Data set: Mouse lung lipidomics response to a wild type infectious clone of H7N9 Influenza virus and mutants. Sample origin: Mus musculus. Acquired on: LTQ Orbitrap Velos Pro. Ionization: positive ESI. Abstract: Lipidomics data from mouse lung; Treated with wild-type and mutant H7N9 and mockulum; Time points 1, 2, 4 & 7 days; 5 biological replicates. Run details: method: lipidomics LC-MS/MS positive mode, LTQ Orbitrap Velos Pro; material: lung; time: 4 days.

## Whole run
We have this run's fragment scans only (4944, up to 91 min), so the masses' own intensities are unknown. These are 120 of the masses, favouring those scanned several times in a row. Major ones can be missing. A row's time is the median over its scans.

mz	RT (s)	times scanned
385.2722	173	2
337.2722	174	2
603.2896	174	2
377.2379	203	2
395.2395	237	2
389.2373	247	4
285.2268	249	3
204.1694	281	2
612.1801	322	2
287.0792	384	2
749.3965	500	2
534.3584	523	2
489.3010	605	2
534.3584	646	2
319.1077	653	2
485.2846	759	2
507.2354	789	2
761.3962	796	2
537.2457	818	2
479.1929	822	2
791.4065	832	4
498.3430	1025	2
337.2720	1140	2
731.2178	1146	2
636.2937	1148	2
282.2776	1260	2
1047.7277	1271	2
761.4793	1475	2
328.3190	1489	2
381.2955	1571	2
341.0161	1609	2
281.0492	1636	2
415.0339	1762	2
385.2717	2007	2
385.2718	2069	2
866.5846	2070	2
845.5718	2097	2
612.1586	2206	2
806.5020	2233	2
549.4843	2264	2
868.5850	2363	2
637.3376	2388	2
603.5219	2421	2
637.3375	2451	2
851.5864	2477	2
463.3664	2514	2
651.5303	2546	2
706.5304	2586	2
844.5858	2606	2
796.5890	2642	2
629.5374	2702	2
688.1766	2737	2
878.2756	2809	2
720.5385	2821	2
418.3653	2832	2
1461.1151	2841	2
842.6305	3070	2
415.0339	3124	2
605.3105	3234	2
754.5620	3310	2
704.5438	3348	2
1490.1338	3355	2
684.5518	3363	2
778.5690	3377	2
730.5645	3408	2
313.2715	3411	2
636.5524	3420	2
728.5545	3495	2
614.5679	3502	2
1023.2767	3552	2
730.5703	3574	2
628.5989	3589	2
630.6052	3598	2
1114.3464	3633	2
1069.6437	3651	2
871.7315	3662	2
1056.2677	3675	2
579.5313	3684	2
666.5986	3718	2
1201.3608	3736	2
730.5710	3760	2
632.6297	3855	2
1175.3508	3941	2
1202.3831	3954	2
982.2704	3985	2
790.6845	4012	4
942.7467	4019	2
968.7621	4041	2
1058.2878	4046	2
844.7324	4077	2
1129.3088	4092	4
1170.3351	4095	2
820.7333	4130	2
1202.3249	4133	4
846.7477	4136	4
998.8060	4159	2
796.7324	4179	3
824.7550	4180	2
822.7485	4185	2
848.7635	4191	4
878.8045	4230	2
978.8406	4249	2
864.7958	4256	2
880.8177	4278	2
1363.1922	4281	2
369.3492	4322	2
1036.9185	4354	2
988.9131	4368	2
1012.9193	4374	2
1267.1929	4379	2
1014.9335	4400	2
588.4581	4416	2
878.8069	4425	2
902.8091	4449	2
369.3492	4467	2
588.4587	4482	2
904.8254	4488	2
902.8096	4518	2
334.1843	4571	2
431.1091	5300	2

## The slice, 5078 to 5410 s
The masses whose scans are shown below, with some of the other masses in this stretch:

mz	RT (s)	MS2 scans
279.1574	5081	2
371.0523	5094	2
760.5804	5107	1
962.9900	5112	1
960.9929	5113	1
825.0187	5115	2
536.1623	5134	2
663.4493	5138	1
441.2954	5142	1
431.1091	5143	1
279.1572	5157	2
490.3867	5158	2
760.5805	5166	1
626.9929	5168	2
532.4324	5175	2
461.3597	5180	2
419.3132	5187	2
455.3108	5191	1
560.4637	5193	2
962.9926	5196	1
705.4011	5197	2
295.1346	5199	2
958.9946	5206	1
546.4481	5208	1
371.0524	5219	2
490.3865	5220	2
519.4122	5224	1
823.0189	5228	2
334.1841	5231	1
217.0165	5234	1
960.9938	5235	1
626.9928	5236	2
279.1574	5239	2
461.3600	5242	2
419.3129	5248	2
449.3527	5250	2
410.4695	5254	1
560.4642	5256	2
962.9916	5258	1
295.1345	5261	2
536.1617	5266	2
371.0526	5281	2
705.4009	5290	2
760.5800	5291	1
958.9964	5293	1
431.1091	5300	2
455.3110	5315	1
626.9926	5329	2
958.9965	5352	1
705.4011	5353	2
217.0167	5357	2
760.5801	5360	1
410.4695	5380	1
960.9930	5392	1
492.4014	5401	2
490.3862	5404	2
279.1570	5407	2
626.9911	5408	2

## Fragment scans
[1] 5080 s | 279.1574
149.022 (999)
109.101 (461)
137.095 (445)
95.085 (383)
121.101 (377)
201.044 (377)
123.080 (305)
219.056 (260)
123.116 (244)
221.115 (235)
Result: Ion C16H23O4+, likely [M+H]+ of C16H22O4; structure open. Likely class: Benzene and substituted derivatives.
Peak assignments:
  m/z 149.022 C8H5O3+
  m/z 137.095 C9H13O+
  m/z 123.116 C9H15+
  m/z 123.080 C8H11O+
  m/z 121.101 C9H13+
  m/z 109.101 C8H13+
  m/z 95.085 C7H11+
Structure candidates for C16H22O4 [M+H]+, most likely first:
  Dibutyl phthalate, CCCCOC(=O)c1ccccc1C(=O)OCCCC (0.20)
  Diisobutyl phthalate, CC(C)COC(=O)c1ccccc1C(=O)OCC(C)C (0.06)
  not listed (0.74)

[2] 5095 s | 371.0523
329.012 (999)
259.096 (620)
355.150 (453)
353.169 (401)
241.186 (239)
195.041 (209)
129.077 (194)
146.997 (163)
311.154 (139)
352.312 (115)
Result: Likely metal adduct ion. A better scan would help confirm this.

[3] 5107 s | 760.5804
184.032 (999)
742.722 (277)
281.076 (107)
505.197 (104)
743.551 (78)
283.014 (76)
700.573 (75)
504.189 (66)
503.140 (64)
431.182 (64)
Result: Composition C42H83NO8P+; not identified further.

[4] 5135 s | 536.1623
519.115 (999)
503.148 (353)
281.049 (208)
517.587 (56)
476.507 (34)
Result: Likely siloxane background ion. A better scan would help confirm this.

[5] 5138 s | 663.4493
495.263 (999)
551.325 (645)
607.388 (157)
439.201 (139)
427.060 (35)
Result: [M+H]+ of C42H63O4P, probably Tris(2,4-di-tert-butylphenyl)phosphate, CC(C)(C)c1ccc(OP(=O)(Oc2ccc(C(C)(C)C)cc2C(C)(C)C)Oc2ccc(C(C)(C)C)cc2C(C)(C)C)c(C(C)(C)C)c1. Likely class: Organic phosphoric acids and derivatives.
Peak assignments:
  m/z 607.388 C38H56O4P+ (C4H8 lost)
  m/z 551.325 C34H48O4P+
  m/z 495.263 C30H40O4P+
  m/z 439.201 C26H32O4P+
Structure candidates for C42H63O4P [M+H]+, most likely first:
  Tris(2,4-di-tert-butylphenyl)phosphate, CC(C)(C)c1ccc(OP(=O)(Oc2ccc(C(C)(C)C)cc2C(C)(C)C)Oc2ccc(C(C)(C)C)cc2C(C)(C)C)c(C(C)(C)C)c1 (0.80)
  tris(3,5-ditert-butylphenyl) phosphate, CC(C)(C)c1cc(OP(=O)(Oc2cc(C(C)(C)C)cc(C(C)(C)C)c2)Oc2cc(C(C)(C)C)cc(C(C)(C)C)c2)cc(C(C)(C)C)c1 (0.04)
  not listed (0.16)

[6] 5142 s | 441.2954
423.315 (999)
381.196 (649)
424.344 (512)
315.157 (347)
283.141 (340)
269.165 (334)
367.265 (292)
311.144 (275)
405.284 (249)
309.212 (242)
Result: Best ion formula, uncertain: C26H42NaO4+. This ion alone may not settle the call.

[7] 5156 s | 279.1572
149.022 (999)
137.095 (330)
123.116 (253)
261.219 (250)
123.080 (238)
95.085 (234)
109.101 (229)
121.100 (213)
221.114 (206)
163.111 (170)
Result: Ion C16H23O4+, likely [M+H]+ of C16H22O4; structure open. Likely class: Benzene and substituted derivatives.
Peak assignments:
  m/z 163.111 C11H15O+
  m/z 149.022 C8H5O3+
  m/z 137.095 C9H13O+
  m/z 123.116 C9H15+
  m/z 123.080 C8H11O+
  m/z 121.100 C9H13+
  m/z 109.101 C8H13+
  m/z 95.085 C7H11+
Structure candidates for C16H22O4 [M+H]+, most likely first:
  Dibutyl phthalate, CCCCOC(=O)c1ccccc1C(=O)OCCCC (0.15)
  Octyl hydrogen phthalate, CCCCCCCCOC(=O)c1ccccc1C(=O)O (0.03)
  Diisobutyl phthalate, CC(C)COC(=O)c1ccccc1C(=O)OCC(C)C (0.03)
  not listed (0.79)

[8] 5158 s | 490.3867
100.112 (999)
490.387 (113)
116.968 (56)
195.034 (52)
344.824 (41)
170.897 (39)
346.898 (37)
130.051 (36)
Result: Best ion formula, uncertain: C30H52NO4+. A better scan would help confirm this.
Peak assignments:
  m/z 490.387 C30H52NO4+ (precursor)
  m/z 100.112 C6H14N+

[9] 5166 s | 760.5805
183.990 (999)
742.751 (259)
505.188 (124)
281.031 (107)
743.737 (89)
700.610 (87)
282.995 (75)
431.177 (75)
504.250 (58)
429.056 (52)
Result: Best ion formula, uncertain: C42H83NO8P+. A better scan would help confirm this. Much of the strong signal is not assigned to this ion.

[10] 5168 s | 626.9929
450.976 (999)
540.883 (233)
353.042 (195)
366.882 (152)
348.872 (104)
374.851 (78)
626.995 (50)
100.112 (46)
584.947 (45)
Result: Likely inorganic or metal-containing ion.

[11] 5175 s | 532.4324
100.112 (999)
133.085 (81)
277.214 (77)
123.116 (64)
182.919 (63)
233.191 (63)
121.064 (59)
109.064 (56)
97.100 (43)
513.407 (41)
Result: Best ion formula, uncertain: C33H58NO4+. A better scan would help confirm this.
Peak assignments:
  m/z 277.214 C18H29O2+
  m/z 123.116 C9H15+
  m/z 121.064 C8H9O+
  m/z 109.064 C7H9O+
  m/z 100.112 C6H14N+
  m/z 97.100 C7H13+

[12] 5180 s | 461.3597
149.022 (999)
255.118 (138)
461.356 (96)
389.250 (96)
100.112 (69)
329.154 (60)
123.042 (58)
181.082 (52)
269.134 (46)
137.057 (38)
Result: Ion C29H49O4+, likely [M+H]+ of C29H48O4; structure open. Likely class: Benzene and substituted derivatives.
Peak assignments:
  m/z 461.356 C29H49O4+ (precursor)
  m/z 149.022 C8H5O3+
Structure candidates for C29H48O4 [M+H]+, most likely first:
  1-O-decyl 2-O-undecyl benzene-1,2-dicarboxylate, CCCCCCCCCCCOC(=O)c1ccccc1C(=O)OCCCCCCCCCC (0.20)
  2-henicosoxycarbonylbenzoic acid, CCCCCCCCCCCCCCCCCCCCCOC(=O)c1ccccc1C(=O)O (0.07)
  not listed (0.73)

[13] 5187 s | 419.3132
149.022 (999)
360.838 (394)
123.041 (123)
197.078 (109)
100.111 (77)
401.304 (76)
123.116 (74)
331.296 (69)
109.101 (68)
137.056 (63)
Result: [M+H]+ of C26H42O4; a weak lead is Diisononyl phthalate, CC(C)CCCCCCOC(=O)c1ccccc1C(=O)OCCCCCCC(C)C or something close to it.
Peak assignments:
  m/z 401.304 C26H41O3+ (H2O lost)
  m/z 149.022 C8H5O3+
  m/z 123.116 C9H15+
  m/z 109.101 C8H13+
Structure candidates for C26H42O4 [M+H]+, most likely first:
  Diisononyl phthalate, CC(C)CCCCCCOC(=O)c1ccccc1C(=O)OCCCCCCC(C)C (0.50)
  not listed (0.50)

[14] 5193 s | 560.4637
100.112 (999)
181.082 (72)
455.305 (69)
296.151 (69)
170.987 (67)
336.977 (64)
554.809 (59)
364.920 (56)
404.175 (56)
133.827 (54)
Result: Best ion formula, uncertain: C35H62NO4+.
Peak assignments:
  m/z 100.112 C6H14N+

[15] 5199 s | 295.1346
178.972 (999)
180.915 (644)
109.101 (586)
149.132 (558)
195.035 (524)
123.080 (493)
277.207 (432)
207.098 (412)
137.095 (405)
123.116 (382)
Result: By mass alone: 149.132 C11H17+, 137.095 C9H13O+, 123.116 C9H15+, 123.080 C8H11O+, 109.101 C8H13+. Formula: undetermined. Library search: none.

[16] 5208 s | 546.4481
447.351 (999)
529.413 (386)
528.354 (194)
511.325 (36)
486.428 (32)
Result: Best ion formula, uncertain: C34H60NO4+.

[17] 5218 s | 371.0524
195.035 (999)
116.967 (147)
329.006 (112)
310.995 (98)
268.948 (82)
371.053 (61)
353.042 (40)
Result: Likely metal adduct ion.

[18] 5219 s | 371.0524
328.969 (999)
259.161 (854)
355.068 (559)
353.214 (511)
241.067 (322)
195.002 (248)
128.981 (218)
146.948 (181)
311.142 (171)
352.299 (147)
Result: Likely metal adduct ion. A better scan would help confirm this.

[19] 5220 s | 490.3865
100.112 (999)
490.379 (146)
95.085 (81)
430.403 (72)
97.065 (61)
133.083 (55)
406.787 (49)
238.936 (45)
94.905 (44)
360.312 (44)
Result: Best ion formula, uncertain: C30H52NO4+. A better scan would help confirm this.
Peak assignments:
  m/z 100.112 C6H14N+
  m/z 97.065 C6H9O+
  m/z 95.085 C7H11+

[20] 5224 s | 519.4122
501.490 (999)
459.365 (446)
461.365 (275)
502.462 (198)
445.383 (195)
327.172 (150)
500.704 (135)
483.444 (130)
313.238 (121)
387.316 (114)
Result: Best ion formula, uncertain: C31H55N2O4+. A better scan would help confirm this. Much of the strong signal is not assigned to this ion.

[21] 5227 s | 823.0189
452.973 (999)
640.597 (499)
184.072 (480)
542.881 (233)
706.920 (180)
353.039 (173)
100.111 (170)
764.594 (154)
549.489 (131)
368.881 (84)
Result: By mass alone: 100.111 C6H14N+. Formula: undetermined. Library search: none.

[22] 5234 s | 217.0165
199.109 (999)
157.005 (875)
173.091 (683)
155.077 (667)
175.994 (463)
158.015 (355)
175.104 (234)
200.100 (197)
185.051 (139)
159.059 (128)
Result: Formula: undetermined. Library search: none.

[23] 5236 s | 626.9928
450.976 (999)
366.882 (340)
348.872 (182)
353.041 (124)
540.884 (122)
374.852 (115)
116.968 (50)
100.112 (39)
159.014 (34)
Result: Likely inorganic or metal-containing ion.

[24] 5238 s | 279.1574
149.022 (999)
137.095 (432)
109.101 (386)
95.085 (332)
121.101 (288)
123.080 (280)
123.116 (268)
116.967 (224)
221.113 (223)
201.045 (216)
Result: Composition C16H23O4+; not identified further.
Peak assignments:
  m/z 149.022 C8H5O3+
  m/z 137.095 C9H13O+
  m/z 123.116 C9H15+
  m/z 123.080 C8H11O+
  m/z 121.101 C9H13+
  m/z 109.101 C8H13+
  m/z 95.085 C7H11+

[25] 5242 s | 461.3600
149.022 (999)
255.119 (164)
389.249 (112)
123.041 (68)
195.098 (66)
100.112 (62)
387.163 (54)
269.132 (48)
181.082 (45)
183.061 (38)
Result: Ion C29H49O4+, likely [M+H]+ of C29H48O4; structure open. Likely class: Benzene and substituted derivatives.
Peak assignments:
  m/z 149.022 C8H5O3+
Structure candidates for C29H48O4 [M+H]+, most likely first:
  1-O-decyl 2-O-undecyl benzene-1,2-dicarboxylate, CCCCCCCCCCCOC(=O)c1ccccc1C(=O)OCCCCCCCCCC (0.20)
  2-henicosoxycarbonylbenzoic acid, CCCCCCCCCCCCCCCCCCCCCOC(=O)c1ccccc1C(=O)O (0.07)
  not listed (0.73)

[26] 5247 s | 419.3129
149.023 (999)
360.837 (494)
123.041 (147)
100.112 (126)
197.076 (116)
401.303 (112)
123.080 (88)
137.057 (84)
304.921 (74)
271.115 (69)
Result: [M+H]+ of C26H42O4; a weak lead is Diisononyl phthalate, CC(C)CCCCCCOC(=O)c1ccccc1C(=O)OCCCCCCC(C)C or something close to it.
Peak assignments:
  m/z 401.303 C26H41O3+ (H2O lost)
  m/z 149.023 C8H5O3+
  m/z 123.080 C8H11O+
Structure candidates for C26H42O4 [M+H]+, most likely first:
  Diisononyl phthalate, CC(C)CCCCCCOC(=O)c1ccccc1C(=O)OCCCCCCC(C)C (0.50)
  not listed (0.50)

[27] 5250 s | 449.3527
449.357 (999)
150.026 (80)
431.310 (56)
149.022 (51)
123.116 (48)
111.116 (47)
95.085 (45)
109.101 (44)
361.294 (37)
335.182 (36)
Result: By mass alone: 123.116 C9H15+, 111.116 C8H15+, 109.101 C8H13+, 95.085 C7H11+. Formula: undetermined. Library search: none.

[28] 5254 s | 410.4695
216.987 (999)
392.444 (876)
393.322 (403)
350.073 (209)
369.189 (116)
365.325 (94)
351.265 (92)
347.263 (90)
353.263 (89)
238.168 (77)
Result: Best ion formula, uncertain: C28H60N+.

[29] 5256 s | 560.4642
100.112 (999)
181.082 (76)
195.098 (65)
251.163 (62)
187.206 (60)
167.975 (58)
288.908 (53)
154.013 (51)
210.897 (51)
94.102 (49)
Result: Best ion formula, uncertain: C35H62NO4+. A better scan would help confirm this.
Peak assignments:
  m/z 251.163 C15H23O3+
  m/z 187.206 C12H27O+
  m/z 154.013 C6H4NO4+
  m/z 100.112 C6H14N+

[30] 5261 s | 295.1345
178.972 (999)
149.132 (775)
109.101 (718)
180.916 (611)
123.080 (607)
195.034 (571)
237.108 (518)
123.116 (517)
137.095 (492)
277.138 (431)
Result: By mass alone: 149.132 C11H17+, 137.095 C9H13O+, 123.116 C9H15+, 123.080 C8H11O+, 109.101 C8H13+. Formula: undetermined. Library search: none.

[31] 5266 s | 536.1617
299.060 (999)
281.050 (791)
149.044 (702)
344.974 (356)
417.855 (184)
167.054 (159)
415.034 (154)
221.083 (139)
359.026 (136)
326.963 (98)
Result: By mass alone: 149.044 C5H9O5+. Formula: undetermined. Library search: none.

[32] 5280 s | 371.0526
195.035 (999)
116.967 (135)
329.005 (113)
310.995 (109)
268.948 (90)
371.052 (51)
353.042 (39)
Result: Likely metal adduct ion.

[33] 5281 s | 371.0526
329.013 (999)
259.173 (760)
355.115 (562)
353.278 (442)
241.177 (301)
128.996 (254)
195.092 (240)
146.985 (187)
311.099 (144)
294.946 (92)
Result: Likely metal adduct ion. A better scan would help confirm this.

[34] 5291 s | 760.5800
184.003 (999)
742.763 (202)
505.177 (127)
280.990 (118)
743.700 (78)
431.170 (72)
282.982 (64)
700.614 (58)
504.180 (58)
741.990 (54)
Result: Best ion formula, uncertain: C42H83NO8P+.

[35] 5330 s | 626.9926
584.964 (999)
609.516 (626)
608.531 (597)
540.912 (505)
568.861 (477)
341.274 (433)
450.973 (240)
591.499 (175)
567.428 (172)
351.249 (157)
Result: Likely inorganic or metal-containing ion. A better scan would help confirm this.

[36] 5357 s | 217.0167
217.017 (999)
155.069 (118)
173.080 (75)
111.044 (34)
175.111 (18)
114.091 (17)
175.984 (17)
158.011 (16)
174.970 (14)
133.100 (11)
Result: Mass differences fit C3H6 to 174.970. By mass alone: 111.044 C6H7O2+. Formula: undetermined. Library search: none.

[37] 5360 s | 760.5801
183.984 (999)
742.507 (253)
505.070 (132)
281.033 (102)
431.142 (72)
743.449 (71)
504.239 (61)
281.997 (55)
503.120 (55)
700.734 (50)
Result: Best ion formula, uncertain: C42H83NO8P+. A better scan would help confirm this. Much of the strong signal is not assigned to this ion.

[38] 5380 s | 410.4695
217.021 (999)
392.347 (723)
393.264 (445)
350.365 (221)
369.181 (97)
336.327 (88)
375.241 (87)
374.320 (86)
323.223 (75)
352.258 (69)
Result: Best ion formula, uncertain: C28H60N+.

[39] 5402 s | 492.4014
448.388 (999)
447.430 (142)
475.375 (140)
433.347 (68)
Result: Best ion formula, uncertain: C30H54NO4+.
Peak assignments:
  m/z 475.375 C30H51O4+ (NH3 lost)
  m/z 448.388 C29H52O3+•

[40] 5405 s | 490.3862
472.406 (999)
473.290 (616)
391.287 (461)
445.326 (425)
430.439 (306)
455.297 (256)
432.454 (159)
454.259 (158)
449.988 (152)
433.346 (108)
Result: Best ion formula, uncertain: C30H52NO4+.

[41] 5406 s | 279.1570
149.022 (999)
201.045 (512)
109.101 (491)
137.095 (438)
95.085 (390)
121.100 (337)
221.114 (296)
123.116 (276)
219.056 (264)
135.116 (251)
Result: Ion C16H23O4+, likely [M+H]+ of C16H22O4; structure open. Likely class: Benzene and substituted derivatives.
Peak assignments:
  m/z 149.022 C8H5O3+
  m/z 137.095 C9H13O+
  m/z 135.116 C10H15+
  m/z 123.116 C9H15+
  m/z 121.100 C9H13+
  m/z 109.101 C8H13+
  m/z 95.085 C7H11+

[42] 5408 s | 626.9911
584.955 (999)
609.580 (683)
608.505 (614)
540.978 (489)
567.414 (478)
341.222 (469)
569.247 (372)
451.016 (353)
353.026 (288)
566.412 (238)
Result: Likely inorganic or metal-containing ion. A better scan would help confirm this.

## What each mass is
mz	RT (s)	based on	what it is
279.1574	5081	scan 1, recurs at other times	probably C16H22O4 [M+H]+ (perhaps background, or a peak's tail)
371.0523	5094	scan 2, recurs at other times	probably a metal adduct ion (perhaps background, or a peak's tail)
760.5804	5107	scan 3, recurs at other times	probably C42H83NO8P+ (perhaps background, or a peak's tail)
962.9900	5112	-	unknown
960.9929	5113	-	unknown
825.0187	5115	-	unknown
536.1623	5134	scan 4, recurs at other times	probably a siloxane background ion (perhaps background, or a peak's tail)
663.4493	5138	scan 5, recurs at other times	likely Tris(2,4-di-tert-butylphenyl)phosphate, C42H63O4P [M+H]+, usually a lab contaminant (perhaps background, or a peak's tail)
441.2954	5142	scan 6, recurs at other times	tentatively C26H42NaO4+ (perhaps background, or a peak's tail)
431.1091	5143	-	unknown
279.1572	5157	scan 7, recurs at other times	probably C16H22O4 [M+H]+ (perhaps background, or a peak's tail)
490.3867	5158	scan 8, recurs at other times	tentatively C30H52NO4+ (perhaps background, or a peak's tail)
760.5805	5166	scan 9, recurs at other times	tentatively C42H83NO8P+ (the spectrum may be mixed) (perhaps background, or a peak's tail)
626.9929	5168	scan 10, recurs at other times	probably an inorganic or metal-containing ion (perhaps background, or a peak's tail)
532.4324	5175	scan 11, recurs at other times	tentatively C33H58NO4+ (perhaps background, or a peak's tail)
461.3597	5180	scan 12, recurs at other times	probably C29H48O4 [M+H]+ (perhaps background, or a peak's tail)
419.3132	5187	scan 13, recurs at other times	tentatively Diisononyl phthalate or an isomer, C26H42O4 [M+H]+, usually a lab contaminant (perhaps background, or a peak's tail)
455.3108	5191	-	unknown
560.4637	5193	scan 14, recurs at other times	tentatively C35H62NO4+ (perhaps background, or a peak's tail)
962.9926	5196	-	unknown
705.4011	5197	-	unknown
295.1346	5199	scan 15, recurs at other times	unknown (perhaps background, or a peak's tail)
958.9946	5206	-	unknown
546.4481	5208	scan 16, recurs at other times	tentatively C34H60NO4+ (perhaps background, or a peak's tail)
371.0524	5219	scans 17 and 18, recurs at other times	probably a metal adduct ion (perhaps background, or a peak's tail)
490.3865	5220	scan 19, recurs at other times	tentatively C30H52NO4+ (perhaps background, or a peak's tail)
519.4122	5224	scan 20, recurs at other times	tentatively C31H55N2O4+ (the spectrum may be mixed) (perhaps background, or a peak's tail)
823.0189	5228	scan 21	unknown
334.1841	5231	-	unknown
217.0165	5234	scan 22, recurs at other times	unknown (perhaps background, or a peak's tail)
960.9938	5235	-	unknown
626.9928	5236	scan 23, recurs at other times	probably an inorganic or metal-containing ion (perhaps background, or a peak's tail)
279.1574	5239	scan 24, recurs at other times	C16H23O4+ (perhaps background, or a peak's tail)
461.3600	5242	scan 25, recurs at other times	probably C29H48O4 [M+H]+ (perhaps background, or a peak's tail)
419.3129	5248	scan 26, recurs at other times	tentatively Diisononyl phthalate or an isomer, C26H42O4 [M+H]+, usually a lab contaminant (perhaps background, or a peak's tail)
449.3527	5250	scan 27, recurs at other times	unknown (perhaps background, or a peak's tail)
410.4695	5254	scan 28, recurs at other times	tentatively C28H60N+ (perhaps background, or a peak's tail)
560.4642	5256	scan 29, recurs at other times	tentatively C35H62NO4+ (perhaps background, or a peak's tail)
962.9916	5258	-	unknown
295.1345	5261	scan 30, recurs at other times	unknown (perhaps background, or a peak's tail)
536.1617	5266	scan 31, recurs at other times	unknown (perhaps background, or a peak's tail)
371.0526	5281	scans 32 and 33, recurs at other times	probably a metal adduct ion (perhaps background, or a peak's tail)
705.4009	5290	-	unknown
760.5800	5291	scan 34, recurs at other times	tentatively C42H83NO8P+ (perhaps background, or a peak's tail)
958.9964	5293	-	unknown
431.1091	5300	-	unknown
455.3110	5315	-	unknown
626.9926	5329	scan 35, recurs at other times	probably an inorganic or metal-containing ion (perhaps background, or a peak's tail)
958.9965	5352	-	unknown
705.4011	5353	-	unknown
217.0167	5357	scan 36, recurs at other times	unknown (perhaps background, or a peak's tail)
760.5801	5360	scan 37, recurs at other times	tentatively C42H83NO8P+ (the spectrum may be mixed) (perhaps background, or a peak's tail)
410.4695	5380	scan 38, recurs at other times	tentatively C28H60N+ (perhaps background, or a peak's tail)
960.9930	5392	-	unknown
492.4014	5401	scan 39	tentatively C30H54NO4+
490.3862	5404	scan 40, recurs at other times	tentatively C30H52NO4+ (perhaps background, or a peak's tail)
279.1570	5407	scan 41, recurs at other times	probably C16H22O4 [M+H]+ (perhaps background, or a peak's tail)
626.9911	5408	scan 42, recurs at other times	probably an inorganic or metal-containing ion (perhaps background, or a peak's tail)